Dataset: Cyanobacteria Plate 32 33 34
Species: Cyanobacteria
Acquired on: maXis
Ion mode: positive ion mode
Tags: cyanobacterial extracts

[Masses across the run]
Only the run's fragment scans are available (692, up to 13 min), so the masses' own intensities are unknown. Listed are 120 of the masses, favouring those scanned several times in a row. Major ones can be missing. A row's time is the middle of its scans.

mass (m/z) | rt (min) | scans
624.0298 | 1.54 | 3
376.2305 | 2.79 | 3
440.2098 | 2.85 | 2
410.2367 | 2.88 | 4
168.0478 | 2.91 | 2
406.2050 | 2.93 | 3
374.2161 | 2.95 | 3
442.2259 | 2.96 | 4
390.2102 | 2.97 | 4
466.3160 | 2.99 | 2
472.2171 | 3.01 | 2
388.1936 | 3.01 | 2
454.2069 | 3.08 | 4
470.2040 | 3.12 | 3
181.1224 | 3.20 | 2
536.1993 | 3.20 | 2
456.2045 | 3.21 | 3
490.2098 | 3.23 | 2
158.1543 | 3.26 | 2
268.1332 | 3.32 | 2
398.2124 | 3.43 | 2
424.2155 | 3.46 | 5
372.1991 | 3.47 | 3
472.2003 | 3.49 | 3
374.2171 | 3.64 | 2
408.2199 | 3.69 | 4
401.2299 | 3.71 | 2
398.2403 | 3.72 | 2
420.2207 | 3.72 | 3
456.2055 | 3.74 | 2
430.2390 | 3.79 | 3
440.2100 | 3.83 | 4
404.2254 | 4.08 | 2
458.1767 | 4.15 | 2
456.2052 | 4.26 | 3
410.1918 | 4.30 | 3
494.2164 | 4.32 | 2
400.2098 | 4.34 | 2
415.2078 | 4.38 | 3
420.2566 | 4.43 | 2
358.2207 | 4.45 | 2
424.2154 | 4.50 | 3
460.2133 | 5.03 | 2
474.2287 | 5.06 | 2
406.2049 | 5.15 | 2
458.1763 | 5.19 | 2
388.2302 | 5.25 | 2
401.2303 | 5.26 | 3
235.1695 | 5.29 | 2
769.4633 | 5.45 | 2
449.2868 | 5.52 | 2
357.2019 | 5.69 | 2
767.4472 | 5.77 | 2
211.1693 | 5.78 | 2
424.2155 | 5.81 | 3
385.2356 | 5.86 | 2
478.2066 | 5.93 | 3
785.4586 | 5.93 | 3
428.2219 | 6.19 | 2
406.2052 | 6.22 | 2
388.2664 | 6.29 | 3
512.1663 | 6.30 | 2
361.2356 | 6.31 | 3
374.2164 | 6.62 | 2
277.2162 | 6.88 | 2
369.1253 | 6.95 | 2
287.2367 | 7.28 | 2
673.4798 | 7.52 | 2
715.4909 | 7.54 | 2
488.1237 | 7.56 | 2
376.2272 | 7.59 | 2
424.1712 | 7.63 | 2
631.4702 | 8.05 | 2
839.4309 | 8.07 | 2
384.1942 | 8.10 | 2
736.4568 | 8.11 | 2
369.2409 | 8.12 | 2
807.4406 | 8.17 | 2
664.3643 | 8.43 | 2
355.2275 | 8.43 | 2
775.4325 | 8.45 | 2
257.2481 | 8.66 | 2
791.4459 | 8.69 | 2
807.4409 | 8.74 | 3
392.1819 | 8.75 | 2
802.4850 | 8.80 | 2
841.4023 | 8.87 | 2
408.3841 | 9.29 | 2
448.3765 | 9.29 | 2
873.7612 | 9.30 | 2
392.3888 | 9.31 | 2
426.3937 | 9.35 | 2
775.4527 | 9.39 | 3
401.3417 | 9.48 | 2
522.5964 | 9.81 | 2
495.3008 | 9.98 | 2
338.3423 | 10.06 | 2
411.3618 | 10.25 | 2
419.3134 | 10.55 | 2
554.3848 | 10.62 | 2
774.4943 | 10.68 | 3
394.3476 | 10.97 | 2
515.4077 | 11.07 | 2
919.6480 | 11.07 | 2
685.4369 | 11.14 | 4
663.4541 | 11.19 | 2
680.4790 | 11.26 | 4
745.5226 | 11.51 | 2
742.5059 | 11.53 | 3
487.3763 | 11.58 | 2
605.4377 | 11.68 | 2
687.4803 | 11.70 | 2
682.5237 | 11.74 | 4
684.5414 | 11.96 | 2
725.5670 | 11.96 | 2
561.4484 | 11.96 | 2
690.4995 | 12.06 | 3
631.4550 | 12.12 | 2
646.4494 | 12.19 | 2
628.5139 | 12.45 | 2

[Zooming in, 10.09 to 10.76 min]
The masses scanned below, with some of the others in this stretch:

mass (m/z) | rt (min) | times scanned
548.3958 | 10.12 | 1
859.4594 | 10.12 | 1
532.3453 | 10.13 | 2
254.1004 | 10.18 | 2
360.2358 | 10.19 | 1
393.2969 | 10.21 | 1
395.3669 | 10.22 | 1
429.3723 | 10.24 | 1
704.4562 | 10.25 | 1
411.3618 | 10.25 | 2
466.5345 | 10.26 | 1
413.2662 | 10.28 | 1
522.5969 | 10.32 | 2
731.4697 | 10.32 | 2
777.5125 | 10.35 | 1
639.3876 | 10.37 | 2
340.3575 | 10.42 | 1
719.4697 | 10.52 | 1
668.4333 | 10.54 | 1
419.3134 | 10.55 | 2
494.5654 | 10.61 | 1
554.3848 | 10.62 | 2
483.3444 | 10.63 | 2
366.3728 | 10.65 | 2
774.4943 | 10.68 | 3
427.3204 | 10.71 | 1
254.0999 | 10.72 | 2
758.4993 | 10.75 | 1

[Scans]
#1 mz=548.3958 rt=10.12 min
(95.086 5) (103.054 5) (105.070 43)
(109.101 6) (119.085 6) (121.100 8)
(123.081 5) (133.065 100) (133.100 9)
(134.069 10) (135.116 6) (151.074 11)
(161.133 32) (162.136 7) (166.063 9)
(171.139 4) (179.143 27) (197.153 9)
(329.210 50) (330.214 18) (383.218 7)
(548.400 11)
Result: Assigned product ions: 329.210 C21H29O3+, 133.065 C9H9O+. Likely formula C32H50O6 ([M+NH4]+, ion C32H54NO6+).

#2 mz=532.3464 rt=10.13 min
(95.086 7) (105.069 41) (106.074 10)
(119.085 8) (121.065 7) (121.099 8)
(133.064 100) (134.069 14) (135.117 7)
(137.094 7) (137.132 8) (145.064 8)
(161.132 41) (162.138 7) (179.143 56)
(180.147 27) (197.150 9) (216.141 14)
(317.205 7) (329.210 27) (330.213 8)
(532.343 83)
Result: Low-mass fragments fit 161.132 C12H17+, 137.132 C10H17+, 135.117 C10H15+, 119.085 C9H11+, 105.069 C8H9+.

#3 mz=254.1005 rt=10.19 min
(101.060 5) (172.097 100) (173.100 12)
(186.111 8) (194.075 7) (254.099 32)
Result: Likely formula C10H17NO5 ([M+Na]+, ion C10H17NNaO5+). Class: Carboxylic acids and derivatives.
Candidates for C10H17NO5 [M+Na]+, with the chance of each: 2-[acetyl(2-acetyloxyethyl)amino]ethyl acetate, CC(=O)OCCN(CCOC(C)=O)C(C)=O 42% | (2-acetamido-3-acetyloxybutyl) acetate, CC(=O)NC(COC(C)=O)C(C)OC(C)=O 4% | CC(=O)OCC(COC(C)=O)N(C)C(C)=O (in silico) 3% | not listed 51%

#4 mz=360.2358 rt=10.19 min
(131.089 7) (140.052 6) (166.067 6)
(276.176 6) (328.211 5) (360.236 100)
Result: Losses from the precursor: CH4O to 328.211. Likely formula C22H33NOS ([M+H]+, ion C22H34NOS+).
Candidates for C22H33NOS [M+H]+, with the chance of each: Curacin D, C=CCC(CCC=CC=CCCC=CC1CSC(C2CC2C)=N1)OC 48% | C=CCC(CCC(C)=CC=CCCC=CC1CSC(C2CC2)=N1)OC 24% | CCNS1(C(c2ccccc2)C(C)(C)O)C=CC(C2CCCCC2)=C1 4% | not listed 24%

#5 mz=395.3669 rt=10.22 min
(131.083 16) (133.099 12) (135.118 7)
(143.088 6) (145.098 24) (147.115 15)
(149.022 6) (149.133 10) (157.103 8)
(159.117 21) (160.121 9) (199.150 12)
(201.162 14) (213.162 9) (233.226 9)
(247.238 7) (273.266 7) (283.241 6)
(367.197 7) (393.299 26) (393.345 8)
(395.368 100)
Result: Ion formula probably C29H47+.

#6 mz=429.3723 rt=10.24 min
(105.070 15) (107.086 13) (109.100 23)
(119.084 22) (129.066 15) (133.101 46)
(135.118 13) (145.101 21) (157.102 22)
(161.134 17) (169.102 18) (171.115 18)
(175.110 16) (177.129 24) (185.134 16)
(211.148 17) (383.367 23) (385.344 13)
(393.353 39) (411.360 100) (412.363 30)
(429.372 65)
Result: Peaks explained: 411.360 C29H47O+, 393.353 C29H45+, 383.367 C28H47+, 133.101 C10H13+. Composition C29H49O2+; not identified further.
Candidates for C29H48O2 [M+H]+, with the chance of each: CCC(CCC(C)C1CCC2C3C(C=O)=C4CC(O)CCC4(C)C3CCC12C)C(C)C 8% | 1alpha-Hydroxyvitamin D5, C=C1C(=CC=C2CCCC3(C)C2CCC3C(C)CCC(CC)C(C)C)CC(O)CC1O 6% | Stigmastane-3,6-dione, CCC(CCC(C)C1CCC2C3CC(=O)C4CC(=O)CCC4(C)C3CCC12C)C(C)C 4% | not listed 82%

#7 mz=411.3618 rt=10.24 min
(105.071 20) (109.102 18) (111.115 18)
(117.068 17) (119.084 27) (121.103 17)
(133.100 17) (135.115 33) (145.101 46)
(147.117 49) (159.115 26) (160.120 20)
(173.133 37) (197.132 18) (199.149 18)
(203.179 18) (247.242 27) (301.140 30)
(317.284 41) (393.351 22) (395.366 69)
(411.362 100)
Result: Losses from the precursor: H2O to 393.351. Composition C29H47O+; not identified further. Class: Steroids and steroid derivatives.

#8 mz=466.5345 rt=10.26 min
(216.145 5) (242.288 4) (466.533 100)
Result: Ion formula probably C32H68N+. This scan alone may not settle the call.

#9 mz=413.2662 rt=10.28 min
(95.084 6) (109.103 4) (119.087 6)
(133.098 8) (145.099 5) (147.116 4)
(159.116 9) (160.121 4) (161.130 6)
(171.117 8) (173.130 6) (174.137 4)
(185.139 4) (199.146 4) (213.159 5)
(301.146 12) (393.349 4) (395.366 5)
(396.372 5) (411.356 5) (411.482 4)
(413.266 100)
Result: Assigned ions: 171.117 C13H15+, 159.116 C12H15+, 147.116 C11H15+. Ion formula probably C24H38NaO4+.
Candidates for C24H38O4 [M+Na]+, with the chance of each: Apocholic acid, CC(CCC(=O)O)C1CCC2=C3CCC4CC(O)CCC4(C)C3CC(O)C21C 36% | not listed 64%

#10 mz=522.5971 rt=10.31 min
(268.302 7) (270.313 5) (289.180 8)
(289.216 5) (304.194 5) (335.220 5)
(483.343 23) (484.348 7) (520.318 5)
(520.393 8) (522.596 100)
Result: Ion formula probably C36H76N+.

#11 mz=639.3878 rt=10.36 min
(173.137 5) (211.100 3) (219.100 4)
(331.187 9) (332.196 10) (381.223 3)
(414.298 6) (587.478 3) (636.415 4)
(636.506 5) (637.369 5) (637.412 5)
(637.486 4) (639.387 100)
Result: Ion formula probably C36H56NaO8+.

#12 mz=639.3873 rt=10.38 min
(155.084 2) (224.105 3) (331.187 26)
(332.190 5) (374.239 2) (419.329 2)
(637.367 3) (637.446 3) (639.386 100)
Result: Peaks explained: 331.187 C18H28NaO4+, 155.084 C12H11+. Composition C36H56NaO8+; not identified further.

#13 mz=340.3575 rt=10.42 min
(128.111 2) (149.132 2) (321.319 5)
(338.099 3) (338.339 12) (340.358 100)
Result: Ion formula probably C22H46NO+.

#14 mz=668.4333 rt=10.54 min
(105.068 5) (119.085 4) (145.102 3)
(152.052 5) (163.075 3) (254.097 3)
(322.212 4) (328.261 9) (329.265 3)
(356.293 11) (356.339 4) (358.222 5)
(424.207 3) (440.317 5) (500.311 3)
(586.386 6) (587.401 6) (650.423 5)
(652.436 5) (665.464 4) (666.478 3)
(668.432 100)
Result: Losses from the precursor: H2O to 650.423. Low-mass fragments fit 145.102 C11H13+, 119.085 C9H11+.

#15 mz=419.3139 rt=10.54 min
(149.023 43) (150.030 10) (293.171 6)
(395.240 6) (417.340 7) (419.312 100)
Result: Ion formula probably C24H44NaO4+.

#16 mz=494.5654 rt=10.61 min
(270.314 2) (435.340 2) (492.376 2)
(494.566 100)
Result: Tentatively Dihexadecyldimethylammonium, CCCCCCCCCCCCCCCC[N+](C)(C)CCCCCCCCCCCCCCCC or a related isomer (C34H72N, [M]+).

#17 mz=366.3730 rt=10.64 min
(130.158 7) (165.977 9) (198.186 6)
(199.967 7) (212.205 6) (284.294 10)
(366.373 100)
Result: Composition C24H48NO+; not identified further.

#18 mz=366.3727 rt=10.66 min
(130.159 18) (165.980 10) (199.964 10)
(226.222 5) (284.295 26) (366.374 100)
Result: Composition C24H48NO+; not identified further.
Candidates for C24H47NO [M+H]+, with the chance of each: N-cyclohexyloctadecanamide, CCCCCCCCCCCCCCCCCC(=O)NC1CCCCC1 14% | not listed 86%

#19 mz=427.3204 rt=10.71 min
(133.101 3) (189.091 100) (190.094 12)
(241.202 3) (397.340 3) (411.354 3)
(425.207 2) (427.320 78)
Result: Ion formula probably C28H43O3+. This scan alone may not settle the call.

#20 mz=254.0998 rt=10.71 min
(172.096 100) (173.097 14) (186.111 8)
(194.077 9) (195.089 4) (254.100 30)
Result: Likely formula C10H17NO5 ([M+Na]+, ion C10H17NNaO5+). Class: Carboxylic acids and derivatives.
Candidates for C10H17NO5 [M+Na]+, with the chance of each: 2-[acetyl(2-acetyloxyethyl)amino]ethyl acetate, CC(=O)OCCN(CCOC(C)=O)C(C)=O 42% | (2-acetamido-3-acetyloxybutyl) acetate, CC(=O)NC(COC(C)=O)C(C)OC(C)=O 4% | CC(=O)OCC(COC(C)=O)N(C)C(C)=O (in silico) 3% | not listed 51%

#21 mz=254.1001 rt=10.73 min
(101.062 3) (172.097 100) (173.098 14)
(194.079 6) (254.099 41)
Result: Likely formula C10H17NO5 ([M+Na]+, ion C10H17NNaO5+). Class: Carboxylic acids and derivatives.
Candidates for C10H17NO5 [M+Na]+, with the chance of each: 2-[acetyl(2-acetyloxyethyl)amino]ethyl acetate, CC(=O)OCCN(CCOC(C)=O)C(C)=O 42% | (2-acetamido-3-acetyloxybutyl) acetate, CC(=O)NC(COC(C)=O)C(C)OC(C)=O 4% | CC(=O)OCC(COC(C)=O)N(C)C(C)=O (in silico) 3% | not listed 51%

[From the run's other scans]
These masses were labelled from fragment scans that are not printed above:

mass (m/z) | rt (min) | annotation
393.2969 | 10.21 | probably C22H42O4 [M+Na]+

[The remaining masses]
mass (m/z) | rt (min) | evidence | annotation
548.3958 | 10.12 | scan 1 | probably C32H50O6 [M+NH4]+
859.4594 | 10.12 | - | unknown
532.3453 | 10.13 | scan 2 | unknown
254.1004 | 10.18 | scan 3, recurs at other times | probably C10H17NO5 [M+Na]+ (perhaps background, or a peak's tail)
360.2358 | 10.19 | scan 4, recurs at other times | probably C22H33NOS [M+H]+ (perhaps background, or a peak's tail)
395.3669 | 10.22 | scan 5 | tentatively C29H47+
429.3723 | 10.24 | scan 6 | C29H49O2+
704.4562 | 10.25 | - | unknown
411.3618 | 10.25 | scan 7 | C29H47O+
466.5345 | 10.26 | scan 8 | tentatively C32H68N+
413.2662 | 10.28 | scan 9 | tentatively C24H38NaO4+
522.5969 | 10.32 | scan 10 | tentatively C36H76N+
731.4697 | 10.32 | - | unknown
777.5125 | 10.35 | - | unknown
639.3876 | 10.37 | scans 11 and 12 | tentatively C36H56NaO8+
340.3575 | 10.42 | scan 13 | tentatively C22H46NO+
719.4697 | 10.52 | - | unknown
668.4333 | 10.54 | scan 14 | unknown
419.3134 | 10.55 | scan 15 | tentatively C24H44NaO4+
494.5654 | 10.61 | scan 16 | tentatively Dihexadecyldimethylammonium or an isomer, C34H72N [M]+, usually a lab contaminant
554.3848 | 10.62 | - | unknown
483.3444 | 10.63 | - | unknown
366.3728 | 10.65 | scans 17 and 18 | probably C24H48NO+
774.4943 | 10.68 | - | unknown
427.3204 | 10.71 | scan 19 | tentatively C28H43O3+
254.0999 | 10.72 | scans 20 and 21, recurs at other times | probably C10H17NO5 [M+Na]+ (perhaps background, or a peak's tail)
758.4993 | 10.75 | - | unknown